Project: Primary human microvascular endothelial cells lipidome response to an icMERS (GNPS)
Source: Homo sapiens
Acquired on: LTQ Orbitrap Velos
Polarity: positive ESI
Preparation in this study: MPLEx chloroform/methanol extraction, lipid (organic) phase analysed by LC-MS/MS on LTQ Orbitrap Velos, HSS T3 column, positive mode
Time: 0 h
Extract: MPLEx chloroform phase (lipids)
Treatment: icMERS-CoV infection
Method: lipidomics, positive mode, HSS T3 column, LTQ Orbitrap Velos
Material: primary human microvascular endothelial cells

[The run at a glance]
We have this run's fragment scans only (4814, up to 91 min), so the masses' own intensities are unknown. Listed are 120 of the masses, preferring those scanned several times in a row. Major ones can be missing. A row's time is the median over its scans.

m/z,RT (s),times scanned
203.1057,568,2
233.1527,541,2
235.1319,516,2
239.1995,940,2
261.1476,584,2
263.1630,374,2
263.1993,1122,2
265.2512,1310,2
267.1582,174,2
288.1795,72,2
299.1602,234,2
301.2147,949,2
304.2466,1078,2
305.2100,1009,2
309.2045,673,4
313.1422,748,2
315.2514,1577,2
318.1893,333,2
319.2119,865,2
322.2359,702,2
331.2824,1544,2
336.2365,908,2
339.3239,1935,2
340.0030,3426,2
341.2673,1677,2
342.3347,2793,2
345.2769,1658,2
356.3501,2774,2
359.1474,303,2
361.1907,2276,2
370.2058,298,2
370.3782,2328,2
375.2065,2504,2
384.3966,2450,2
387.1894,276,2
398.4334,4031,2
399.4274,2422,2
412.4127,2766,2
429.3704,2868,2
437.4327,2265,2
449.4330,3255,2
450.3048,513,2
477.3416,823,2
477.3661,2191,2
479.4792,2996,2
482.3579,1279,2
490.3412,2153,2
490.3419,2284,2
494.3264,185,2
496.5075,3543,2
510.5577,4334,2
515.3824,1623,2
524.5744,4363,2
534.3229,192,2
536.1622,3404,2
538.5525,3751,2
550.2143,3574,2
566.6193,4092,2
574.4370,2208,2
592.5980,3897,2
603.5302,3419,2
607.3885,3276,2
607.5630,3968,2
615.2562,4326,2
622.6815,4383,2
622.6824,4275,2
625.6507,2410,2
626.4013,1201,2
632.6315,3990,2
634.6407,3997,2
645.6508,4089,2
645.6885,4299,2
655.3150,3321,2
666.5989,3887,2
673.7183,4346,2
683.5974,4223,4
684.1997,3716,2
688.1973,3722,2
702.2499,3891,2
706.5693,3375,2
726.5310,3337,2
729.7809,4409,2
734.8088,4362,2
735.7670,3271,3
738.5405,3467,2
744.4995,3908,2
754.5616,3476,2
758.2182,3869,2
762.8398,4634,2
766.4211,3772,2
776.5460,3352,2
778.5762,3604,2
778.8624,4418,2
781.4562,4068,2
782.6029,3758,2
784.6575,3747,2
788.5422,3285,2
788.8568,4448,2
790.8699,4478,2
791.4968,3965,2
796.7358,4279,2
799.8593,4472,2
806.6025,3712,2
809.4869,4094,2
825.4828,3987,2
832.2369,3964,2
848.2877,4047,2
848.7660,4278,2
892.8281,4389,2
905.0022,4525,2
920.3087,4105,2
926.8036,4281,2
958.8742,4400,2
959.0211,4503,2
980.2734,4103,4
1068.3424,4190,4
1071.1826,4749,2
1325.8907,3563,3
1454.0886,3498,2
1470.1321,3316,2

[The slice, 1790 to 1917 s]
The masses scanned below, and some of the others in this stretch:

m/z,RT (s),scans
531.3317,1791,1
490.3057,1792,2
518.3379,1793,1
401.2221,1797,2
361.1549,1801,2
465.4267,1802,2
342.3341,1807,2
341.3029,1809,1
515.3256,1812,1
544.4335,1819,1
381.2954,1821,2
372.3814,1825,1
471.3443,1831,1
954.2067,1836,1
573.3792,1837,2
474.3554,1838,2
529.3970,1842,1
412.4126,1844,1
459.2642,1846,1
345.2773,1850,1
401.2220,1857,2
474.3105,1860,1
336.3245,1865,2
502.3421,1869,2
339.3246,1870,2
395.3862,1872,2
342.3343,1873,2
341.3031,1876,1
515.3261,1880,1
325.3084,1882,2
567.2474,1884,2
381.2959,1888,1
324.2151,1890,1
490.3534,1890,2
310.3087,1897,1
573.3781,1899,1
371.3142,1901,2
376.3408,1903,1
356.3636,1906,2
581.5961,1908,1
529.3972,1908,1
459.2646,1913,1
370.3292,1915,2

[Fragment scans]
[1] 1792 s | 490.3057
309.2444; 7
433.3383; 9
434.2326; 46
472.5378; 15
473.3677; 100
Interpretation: Ion formula probably C28H45NO4P+. This ion alone may not settle the call. Much of the strong signal is not assigned to this ion.

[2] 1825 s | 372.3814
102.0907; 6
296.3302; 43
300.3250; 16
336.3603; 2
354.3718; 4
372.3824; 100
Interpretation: C23H50NO2+; most likely C23H49NO2 as [M+H]+. No structure assigned. (p = 0.72).
Assigned peaks: 102.0907 C5H12NO+; 296.3302 C20H42N+ loss of C3H8O2; 300.3250 C19H42NO+ loss of C4H8O; 336.3603 C23H46N+ loss of 2 H2O; 354.3718 C23H48NO+ loss of H2O; 372.3824 precursor

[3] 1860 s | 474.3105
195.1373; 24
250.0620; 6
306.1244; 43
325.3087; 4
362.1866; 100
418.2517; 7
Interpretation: Formula candidates: C28H45NO3P+, score 0.18.

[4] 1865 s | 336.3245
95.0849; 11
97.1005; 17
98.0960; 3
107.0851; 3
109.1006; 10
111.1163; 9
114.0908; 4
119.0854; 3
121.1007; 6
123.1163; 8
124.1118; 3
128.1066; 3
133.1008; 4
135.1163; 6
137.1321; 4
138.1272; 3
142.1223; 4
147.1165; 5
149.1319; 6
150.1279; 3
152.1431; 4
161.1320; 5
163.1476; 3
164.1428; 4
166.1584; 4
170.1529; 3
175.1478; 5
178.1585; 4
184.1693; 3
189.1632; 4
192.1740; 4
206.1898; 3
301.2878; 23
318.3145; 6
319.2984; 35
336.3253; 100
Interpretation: Tentatively the lipid FA 22:2 amide (C22H41NO, [M+H]+). (p = 0.77).
Assigned peaks: 95.0849 C7H11+; 97.1005 C7H13+; 98.0960 C6H12N+; 107.0851 C8H11+; 109.1006 C8H13+; 111.1163 C8H15+; 114.0908 C6H12NO+; 119.0854 C9H11+; 121.1007 C9H13+; 123.1163 C9H15+; 124.1118 C8H14N+; 128.1066 C7H14NO+; 133.1008 C10H13+; 135.1163 C10H15+; 137.1321 C10H17+; 138.1272 C9H16N+; 142.1223 C8H16NO+; 147.1165 C11H15+; 149.1319 C11H17+; 150.1279 C10H16N+; 152.1431 C10H18N+; 161.1320 C12H17+; 163.1476 C12H19+; 164.1428 C11H18N+; 166.1584 C11H20N+; 170.1529 C10H20NO+; 175.1478 C13H19+; 178.1585 C12H20N+; 184.1693 C11H22NO+; 192.1740 C13H22N+; 206.1898 C14H24N+; 301.2878 C22H37+ loss of H2O + NH3; 318.3145 C22H40N+ loss of H2O; 319.2984 C22H39O+ loss of NH3; 336.3253 precursor

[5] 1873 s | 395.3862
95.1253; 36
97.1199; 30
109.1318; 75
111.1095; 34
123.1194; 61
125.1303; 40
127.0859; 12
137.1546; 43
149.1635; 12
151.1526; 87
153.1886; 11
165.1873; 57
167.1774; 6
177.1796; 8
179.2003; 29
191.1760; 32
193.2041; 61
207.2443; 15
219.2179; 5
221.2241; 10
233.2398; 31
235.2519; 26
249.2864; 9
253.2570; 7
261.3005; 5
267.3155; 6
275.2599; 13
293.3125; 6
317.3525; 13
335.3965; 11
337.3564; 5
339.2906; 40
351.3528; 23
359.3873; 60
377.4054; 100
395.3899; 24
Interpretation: Ion formula probably C26H51O2+. A better scan would help confirm this. Much of the strong signal is not assigned to this ion.

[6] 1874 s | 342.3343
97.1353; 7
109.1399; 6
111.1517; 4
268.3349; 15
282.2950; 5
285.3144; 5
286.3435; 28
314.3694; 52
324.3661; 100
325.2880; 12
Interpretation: Ion formula probably C21H44NO2+. A better scan would help confirm this.

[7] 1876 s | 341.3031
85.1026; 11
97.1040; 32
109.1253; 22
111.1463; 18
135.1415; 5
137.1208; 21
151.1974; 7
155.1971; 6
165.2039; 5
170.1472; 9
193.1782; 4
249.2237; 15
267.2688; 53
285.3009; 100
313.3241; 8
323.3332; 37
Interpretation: Ion formula C21H41O3+; adduct and structure open. A better scan would help confirm this.

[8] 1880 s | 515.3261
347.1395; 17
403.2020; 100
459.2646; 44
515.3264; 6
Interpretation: C31H48O4P+; most likely C31H47O4P as [M+H]+. No structure assigned. (p = 0.85).
Assigned peaks: 347.1395 C19H24O4P+; 403.2020 C23H32O4P+; 459.2646 C27H40O4P+ loss of C4H8; 515.3264 precursor

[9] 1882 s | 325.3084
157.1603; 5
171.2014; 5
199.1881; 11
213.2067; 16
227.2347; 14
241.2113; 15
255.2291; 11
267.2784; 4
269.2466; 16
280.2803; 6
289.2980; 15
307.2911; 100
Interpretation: Ion formula probably C21H41O2+. A better scan would help confirm this. Much of the strong signal is not assigned to this ion.

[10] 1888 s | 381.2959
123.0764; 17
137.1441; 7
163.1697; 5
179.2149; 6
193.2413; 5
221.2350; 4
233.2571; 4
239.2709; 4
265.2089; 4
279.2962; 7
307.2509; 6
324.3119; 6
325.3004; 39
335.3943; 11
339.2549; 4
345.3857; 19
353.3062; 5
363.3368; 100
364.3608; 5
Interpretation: Ion formula probably C21H42NaO4+. A better scan would help confirm this.

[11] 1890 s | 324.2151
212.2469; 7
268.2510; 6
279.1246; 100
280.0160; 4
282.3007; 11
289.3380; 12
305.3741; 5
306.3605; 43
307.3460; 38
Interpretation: Ion formula probably C18H30NO4+. Much of the strong signal is not assigned to this ion.

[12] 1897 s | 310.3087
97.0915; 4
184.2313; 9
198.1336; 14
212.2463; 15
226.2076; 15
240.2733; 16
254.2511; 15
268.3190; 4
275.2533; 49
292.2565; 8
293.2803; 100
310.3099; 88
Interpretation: Ion formula probably C20H40NO+. A better scan would help confirm this.

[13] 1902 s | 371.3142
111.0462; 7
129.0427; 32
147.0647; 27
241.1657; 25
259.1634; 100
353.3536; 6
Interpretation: Ion formula C22H43O4+; adduct and structure open. A better scan would help confirm this. Much of the strong signal is not assigned to this ion.

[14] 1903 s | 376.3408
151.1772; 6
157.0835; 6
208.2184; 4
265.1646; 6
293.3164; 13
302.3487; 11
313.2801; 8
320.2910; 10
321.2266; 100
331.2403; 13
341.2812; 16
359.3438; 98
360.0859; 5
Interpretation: Ion formula probably C21H46NO4+. A better scan would help confirm this.

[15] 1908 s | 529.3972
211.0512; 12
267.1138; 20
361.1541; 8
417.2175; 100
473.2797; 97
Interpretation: Ion formula probably C32H53N2O4+. This ion alone may not settle the call. Much of the strong signal is not assigned to this ion.

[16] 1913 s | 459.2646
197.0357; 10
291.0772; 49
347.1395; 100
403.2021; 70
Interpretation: Ion formula probably C27H40O4P+. (p = 0.54).
Assigned peaks: 197.0357 C9H10O3P+; 291.0772 C15H16O4P+; 347.1395 C19H24O4P+; 403.2021 C23H32O4P+ loss of C4H8

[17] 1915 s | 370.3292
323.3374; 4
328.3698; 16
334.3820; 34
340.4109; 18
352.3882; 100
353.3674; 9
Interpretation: Ion formula probably C22H44NO3+. A better scan would help confirm this. Much of the strong signal is not assigned to this ion.

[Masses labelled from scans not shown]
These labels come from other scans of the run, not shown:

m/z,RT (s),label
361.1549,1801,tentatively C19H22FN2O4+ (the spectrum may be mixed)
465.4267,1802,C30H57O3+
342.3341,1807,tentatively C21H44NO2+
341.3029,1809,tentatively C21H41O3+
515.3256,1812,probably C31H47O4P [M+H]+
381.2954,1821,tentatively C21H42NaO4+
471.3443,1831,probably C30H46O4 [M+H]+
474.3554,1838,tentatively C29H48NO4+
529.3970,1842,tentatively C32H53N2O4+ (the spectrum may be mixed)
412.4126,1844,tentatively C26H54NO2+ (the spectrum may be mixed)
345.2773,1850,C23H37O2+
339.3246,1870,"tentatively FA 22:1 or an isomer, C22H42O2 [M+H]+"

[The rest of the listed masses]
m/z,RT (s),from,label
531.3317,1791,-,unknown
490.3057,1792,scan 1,tentatively C28H45NO4P+ (the spectrum may be mixed)
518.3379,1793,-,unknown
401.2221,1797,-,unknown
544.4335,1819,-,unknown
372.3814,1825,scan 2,probably C23H49NO2 [M+H]+
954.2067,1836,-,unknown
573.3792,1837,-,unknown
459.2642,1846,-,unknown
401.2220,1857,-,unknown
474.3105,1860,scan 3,unknown
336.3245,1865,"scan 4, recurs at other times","tentatively FA 22:2 amide, C22H41NO [M+H]+, usually a lab contaminant (perhaps background, or a peak's tail)"
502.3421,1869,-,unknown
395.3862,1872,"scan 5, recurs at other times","tentatively C26H51O2+ (the spectrum may be mixed) (perhaps background, or a peak's tail)"
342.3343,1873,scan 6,tentatively C21H44NO2+
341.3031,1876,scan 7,probably C21H41O3+
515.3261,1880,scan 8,probably C31H47O4P [M+H]+
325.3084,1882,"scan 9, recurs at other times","tentatively C21H41O2+ (the spectrum may be mixed) (perhaps background, or a peak's tail)"
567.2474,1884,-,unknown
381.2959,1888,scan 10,tentatively C21H42NaO4+
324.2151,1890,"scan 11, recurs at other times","tentatively C18H30NO4+ (the spectrum may be mixed) (perhaps background, or a peak's tail)"
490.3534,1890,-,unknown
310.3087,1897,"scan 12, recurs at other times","tentatively C20H40NO+ (perhaps background, or a peak's tail)"
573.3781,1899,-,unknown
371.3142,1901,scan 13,probably C22H43O4+ (the spectrum may be mixed)
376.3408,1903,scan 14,tentatively C21H46NO4+
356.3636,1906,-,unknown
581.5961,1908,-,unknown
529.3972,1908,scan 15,tentatively C32H53N2O4+ (the spectrum may be mixed)
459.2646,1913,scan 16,tentatively C27H40O4P+
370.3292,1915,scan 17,tentatively C22H44NO3+ (the spectrum may be mixed)